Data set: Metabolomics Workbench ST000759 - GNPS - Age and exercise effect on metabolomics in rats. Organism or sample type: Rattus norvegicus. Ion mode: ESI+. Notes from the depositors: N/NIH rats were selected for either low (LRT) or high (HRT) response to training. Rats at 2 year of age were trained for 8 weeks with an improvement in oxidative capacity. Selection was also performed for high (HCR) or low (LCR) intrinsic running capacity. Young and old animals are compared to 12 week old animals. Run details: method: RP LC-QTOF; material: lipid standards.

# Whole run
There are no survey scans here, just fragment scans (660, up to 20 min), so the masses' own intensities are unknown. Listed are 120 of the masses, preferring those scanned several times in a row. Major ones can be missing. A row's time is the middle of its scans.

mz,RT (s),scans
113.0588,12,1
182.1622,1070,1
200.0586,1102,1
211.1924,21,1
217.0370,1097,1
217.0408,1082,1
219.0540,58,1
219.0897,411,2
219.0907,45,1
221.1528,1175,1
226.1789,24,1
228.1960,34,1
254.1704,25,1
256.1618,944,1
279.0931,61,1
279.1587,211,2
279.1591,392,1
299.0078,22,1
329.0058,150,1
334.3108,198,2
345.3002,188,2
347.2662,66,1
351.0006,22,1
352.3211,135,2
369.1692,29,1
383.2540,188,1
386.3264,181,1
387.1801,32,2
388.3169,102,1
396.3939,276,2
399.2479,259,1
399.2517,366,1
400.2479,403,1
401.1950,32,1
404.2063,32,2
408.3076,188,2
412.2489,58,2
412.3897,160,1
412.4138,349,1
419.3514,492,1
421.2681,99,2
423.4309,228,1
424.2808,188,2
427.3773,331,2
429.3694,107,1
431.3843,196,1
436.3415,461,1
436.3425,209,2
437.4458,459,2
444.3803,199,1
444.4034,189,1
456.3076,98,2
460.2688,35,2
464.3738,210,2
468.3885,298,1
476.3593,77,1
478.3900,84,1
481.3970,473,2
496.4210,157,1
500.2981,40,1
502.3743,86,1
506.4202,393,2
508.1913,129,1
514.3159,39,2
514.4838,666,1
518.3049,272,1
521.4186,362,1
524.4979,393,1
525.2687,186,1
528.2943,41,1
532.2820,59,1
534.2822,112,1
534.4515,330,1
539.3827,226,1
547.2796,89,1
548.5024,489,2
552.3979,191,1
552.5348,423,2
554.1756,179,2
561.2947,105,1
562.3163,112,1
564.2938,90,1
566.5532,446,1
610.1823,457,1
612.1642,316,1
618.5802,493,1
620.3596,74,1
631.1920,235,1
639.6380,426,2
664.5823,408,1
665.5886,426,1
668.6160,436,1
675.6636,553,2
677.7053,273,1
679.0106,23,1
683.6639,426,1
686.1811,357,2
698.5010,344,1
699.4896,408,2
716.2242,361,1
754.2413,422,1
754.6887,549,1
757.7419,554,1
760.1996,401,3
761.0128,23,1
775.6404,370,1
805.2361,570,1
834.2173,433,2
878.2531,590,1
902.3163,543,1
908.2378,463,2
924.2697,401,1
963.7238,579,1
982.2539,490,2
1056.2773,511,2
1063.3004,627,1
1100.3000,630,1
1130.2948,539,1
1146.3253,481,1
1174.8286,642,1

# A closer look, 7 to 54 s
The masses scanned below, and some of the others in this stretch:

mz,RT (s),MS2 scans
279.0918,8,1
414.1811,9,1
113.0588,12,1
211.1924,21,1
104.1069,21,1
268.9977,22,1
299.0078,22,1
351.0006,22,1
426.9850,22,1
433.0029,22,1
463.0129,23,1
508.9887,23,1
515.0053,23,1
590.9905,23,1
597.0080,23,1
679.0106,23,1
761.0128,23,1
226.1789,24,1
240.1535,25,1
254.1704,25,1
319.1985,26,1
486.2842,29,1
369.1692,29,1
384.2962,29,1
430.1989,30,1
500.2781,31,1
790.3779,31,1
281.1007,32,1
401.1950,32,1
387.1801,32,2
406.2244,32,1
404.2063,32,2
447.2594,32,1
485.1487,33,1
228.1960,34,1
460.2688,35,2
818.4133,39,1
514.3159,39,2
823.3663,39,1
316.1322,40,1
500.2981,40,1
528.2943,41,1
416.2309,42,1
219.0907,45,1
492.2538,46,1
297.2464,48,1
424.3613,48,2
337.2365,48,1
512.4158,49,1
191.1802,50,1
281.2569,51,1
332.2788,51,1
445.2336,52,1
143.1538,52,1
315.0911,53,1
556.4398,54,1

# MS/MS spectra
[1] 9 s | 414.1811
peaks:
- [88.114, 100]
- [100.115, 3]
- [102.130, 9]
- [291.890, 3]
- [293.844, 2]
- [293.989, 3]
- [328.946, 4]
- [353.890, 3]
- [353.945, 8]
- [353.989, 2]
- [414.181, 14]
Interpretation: Ranked ion formulas (unconfirmed): C25H24N3O3+ 0.09. By mass alone: 102.130 C6H16N+, 88.114 C5H14N+.

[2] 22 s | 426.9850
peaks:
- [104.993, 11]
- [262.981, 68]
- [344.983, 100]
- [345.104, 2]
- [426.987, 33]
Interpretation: Reads as inorganic or metal-containing ion.

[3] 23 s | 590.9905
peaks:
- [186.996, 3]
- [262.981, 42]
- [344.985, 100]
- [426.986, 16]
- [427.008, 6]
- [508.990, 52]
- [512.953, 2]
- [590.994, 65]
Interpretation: Reads as inorganic or metal-containing ion.

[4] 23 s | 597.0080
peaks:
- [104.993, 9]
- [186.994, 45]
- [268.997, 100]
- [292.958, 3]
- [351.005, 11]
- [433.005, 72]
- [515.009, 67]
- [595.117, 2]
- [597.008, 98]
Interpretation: Likely salt cluster ion: C14H21O14Na8+.

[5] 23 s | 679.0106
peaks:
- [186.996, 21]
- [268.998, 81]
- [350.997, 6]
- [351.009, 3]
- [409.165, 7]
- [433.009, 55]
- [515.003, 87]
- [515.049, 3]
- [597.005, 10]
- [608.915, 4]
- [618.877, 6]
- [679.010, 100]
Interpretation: Likely salt cluster ion: C16H24O16Na9+.

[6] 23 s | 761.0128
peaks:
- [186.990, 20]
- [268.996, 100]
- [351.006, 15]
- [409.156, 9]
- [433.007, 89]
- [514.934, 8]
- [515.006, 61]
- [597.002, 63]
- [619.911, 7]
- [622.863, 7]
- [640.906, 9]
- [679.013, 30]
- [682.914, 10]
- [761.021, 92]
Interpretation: Likely salt cluster ion: C18H27O18Na10+.

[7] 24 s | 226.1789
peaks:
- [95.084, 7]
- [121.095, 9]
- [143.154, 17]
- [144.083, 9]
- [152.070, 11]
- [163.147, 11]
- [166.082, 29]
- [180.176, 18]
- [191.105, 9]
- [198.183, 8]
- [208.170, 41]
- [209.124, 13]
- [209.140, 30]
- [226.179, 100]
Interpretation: Best ion formula, uncertain: C13H24NO2+.

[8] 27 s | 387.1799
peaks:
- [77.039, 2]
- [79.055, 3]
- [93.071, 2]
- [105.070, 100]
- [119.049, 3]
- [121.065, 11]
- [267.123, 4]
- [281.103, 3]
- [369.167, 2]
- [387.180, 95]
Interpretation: C22H27O6+; most likely C22H26O6 as [M+H]+. No structure assigned.
Possible structures for C22H26O6 [M+H]+ (probability): Cc1ccc(C2OC3COC(c4ccc(C)cc4)OC3C(C(O)CO)O2)cc1 (51%); Cc1ccc(C2OCC(C3OC(c4ccc(C)cc4)OC3C(O)CO)O2)cc1 (5%); Cc1ccc(C2OCC(C(O)C(O)C3COC(c4ccc(C)cc4)O3)O2)cc1 (4%); none of these (40%)
Peak assignments: 105.070 C8H9+; 121.065 C8H9O+; 387.180 C22H27O6+ precursor

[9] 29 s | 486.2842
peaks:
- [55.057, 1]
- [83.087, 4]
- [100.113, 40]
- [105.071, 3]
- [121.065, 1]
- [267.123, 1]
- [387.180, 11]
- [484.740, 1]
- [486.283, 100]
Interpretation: Ranked ion formulas (unconfirmed): C28H40NO6+ 0.30; C21H45NO9P+ 0.10; C25H44NO6S+ 0.10. By mass alone: 100.113 C6H14N+, 83.087 C6H11+.

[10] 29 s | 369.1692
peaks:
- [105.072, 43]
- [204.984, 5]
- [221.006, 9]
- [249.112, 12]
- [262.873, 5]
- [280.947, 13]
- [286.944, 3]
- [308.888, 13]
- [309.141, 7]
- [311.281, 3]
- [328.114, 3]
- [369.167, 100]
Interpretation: The ion is C22H25O5+. Another ion of the same compound would help confirm this.
Peak assignments: 105.072 C8H9+; 249.112 C14H17O4+; 369.167 C22H25O5+ precursor

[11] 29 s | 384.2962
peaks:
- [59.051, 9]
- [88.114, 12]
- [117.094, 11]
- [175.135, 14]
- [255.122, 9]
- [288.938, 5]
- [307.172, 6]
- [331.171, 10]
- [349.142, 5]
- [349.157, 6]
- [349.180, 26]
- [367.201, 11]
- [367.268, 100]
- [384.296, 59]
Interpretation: By mass alone: 88.114 C5H14N+, 59.051 C3H7O+.

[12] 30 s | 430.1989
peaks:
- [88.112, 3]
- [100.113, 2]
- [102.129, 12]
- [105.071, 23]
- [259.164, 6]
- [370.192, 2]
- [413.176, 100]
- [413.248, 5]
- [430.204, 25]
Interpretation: Ranked ion formulas (unconfirmed): C20H33NO7P+ 0.22. Losses from the precursor: NH3 to 413.176. By mass alone: 102.129 C6H16N+.

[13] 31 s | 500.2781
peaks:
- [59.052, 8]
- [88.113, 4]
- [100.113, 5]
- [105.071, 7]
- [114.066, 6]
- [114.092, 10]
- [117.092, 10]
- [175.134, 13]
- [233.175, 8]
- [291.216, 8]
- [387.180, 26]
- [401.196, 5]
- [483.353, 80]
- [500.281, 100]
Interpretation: By mass alone: 100.113 C6H14N+, 88.113 C5H14N+.

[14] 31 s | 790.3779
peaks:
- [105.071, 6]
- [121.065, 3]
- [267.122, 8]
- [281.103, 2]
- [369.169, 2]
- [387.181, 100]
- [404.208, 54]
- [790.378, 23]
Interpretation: Comes out with scan 8, and the two masses fit one molecule, C22H26O6, as [M+H]+ there and [2M+NH4]+ here. So this ion is probably C44H56NO12+.
Peak assignments: 105.071 C8H9+; 267.122 C14H19O5+; 387.181 C22H27O6+; 404.208 C22H30NO6+; 790.378 C44H56NO12+ precursor

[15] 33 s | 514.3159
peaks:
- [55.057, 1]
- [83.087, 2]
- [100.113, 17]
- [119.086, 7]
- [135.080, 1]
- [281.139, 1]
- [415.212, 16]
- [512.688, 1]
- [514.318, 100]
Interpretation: Ranked ion formulas (unconfirmed): C30H44NO6+ 0.21. By mass alone: 100.113 C6H14N+, 83.087 C6H11+.

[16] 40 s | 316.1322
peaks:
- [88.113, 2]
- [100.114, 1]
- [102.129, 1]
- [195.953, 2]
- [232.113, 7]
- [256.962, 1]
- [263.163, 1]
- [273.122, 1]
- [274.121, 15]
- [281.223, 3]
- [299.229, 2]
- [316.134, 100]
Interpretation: Ranked ion formulas (unconfirmed): C21H18NO2+ 0.43. Losses from the precursor: C2H2O to 274.121. By mass alone: 102.129 C6H16N+, 88.113 C5H14N+.

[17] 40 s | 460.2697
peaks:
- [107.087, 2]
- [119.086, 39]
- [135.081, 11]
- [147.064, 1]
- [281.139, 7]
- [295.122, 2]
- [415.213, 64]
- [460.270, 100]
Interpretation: Best ion formula, uncertain: C26H38NO6+.
Peak assignments: 119.086 C9H11+; 135.081 C9H11O+; 281.139 C15H21O5+; 415.213 C24H31O6+; 460.270 C26H38NO6+ precursor

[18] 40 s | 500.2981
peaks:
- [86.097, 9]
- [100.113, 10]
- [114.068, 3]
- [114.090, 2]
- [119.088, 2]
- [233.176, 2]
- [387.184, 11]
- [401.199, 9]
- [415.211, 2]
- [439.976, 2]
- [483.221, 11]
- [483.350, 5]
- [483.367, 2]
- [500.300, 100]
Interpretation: By mass alone: 100.113 C6H14N+, 86.097 C5H12N+. Commonly read as 86.097 (leucine or isoleucine immonium), though other structures fit.

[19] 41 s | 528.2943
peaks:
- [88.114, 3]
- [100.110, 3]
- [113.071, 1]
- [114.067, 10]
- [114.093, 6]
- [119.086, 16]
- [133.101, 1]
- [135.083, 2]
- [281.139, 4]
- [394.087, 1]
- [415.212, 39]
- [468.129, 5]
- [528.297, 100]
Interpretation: Ranked ion formulas (unconfirmed): C27H46NO7S+ 0.10. By mass alone: 88.114 C5H14N+.

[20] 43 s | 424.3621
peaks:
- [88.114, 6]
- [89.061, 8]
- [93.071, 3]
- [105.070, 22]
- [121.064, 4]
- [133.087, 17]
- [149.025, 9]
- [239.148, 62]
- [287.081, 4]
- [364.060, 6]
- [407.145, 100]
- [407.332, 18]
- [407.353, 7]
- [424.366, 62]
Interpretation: The ion is C22H50NO6+. A better scan would help confirm this.

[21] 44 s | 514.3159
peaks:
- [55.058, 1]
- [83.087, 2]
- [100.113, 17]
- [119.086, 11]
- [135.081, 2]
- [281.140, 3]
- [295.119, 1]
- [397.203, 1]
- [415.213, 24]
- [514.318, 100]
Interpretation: Ranked ion formulas (unconfirmed): C30H44NO6+ 0.30. By mass alone: 100.113 C6H14N+, 83.087 C6H11+.

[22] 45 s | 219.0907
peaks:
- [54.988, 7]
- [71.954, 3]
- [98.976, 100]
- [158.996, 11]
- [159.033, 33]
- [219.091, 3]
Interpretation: Reads as metal adduct ion.

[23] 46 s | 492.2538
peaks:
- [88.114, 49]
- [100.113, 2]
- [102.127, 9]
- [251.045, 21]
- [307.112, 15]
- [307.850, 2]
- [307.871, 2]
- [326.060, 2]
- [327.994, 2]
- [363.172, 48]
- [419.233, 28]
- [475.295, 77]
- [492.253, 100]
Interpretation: By mass alone: 102.127 C6H16N+, 88.114 C5H14N+.

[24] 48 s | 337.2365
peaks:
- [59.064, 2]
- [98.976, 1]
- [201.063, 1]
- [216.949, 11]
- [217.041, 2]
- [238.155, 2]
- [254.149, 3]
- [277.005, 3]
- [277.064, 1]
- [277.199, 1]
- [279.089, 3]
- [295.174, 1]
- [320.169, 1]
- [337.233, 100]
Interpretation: Best ion formula, uncertain: C18H34NaO4+. Another ion of the same compound would help confirm this.

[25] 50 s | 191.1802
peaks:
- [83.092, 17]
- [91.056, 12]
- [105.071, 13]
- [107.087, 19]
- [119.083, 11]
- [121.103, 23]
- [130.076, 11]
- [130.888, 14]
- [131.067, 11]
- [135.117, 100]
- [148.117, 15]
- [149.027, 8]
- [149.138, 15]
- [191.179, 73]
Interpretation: The ion is C14H23+. A better scan would help confirm this.
Peak assignments: 91.056 C7H7+; 105.071 C8H9+; 107.087 C8H11+; 121.103 C9H13+; 135.117 C10H15+; 191.179 C14H23+ precursor

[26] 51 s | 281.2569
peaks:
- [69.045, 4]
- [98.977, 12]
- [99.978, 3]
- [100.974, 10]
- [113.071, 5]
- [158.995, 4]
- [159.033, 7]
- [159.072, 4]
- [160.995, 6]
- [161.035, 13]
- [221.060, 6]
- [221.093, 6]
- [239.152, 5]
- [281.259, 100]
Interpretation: By mass alone: 69.045 C3H5N2+.

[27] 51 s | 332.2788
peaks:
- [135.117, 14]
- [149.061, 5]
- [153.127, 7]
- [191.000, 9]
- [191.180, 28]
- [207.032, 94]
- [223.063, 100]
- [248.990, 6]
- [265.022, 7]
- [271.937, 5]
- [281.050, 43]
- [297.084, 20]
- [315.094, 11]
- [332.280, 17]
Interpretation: Reads as siloxane background ion.

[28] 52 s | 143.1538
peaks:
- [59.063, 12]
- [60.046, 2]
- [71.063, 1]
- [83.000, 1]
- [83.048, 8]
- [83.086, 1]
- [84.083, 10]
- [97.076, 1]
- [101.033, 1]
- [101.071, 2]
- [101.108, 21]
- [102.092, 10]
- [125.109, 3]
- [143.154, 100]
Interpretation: C8H19N2+; most likely C8H18N2 as [M+H]+. No structure assigned.

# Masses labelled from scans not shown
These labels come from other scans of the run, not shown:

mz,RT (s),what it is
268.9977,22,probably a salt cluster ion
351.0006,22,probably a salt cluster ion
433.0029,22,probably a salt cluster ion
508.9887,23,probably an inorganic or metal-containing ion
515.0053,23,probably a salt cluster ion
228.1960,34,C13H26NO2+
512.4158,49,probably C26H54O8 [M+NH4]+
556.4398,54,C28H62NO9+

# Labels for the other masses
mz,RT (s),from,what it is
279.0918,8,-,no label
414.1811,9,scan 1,no label
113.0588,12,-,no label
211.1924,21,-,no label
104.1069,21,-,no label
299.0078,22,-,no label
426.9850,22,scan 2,probably an inorganic or metal-containing ion
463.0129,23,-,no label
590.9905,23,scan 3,probably an inorganic or metal-containing ion
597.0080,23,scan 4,probably a salt cluster ion
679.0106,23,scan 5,probably a salt cluster ion
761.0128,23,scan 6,probably a salt cluster ion
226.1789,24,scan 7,tentatively C13H24NO2+
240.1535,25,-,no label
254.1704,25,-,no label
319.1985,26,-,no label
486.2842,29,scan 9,no label
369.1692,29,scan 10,probably C22H25O5+
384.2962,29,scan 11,no label
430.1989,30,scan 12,no label
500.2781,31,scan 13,no label
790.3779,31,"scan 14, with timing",probably [2M+NH4]+ of the molecule that gives 387.1801 (C22H26O6)
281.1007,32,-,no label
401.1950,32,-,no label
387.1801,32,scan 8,probably C22H26O6 [M+H]+
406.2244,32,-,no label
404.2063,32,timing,probably [M+NH4]+ of the molecule that gives 387.1801 (C22H26O6)
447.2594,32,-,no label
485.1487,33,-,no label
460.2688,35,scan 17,tentatively C26H38NO6+
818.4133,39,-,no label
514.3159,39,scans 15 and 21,no label
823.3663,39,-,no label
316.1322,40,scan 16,no label
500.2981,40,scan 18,no label
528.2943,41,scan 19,no label
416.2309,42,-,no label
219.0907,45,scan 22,probably a metal adduct ion
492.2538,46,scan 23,no label
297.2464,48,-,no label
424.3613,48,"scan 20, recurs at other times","probably C22H50NO6+ (perhaps background, or a peak's tail)"
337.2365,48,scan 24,tentatively C18H34NaO4+
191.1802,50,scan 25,probably C14H23+
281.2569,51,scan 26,no label
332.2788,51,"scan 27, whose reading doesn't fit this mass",no label
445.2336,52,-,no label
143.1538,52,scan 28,probably C8H18N2 [M+H]+
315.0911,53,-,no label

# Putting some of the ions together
- At 32 s, 3 masses probably come from one molecule, C22H26O6: 387.1801 [M+H]+, 404.2063 [M+NH4]+ and 790.3779 [2M+NH4]+.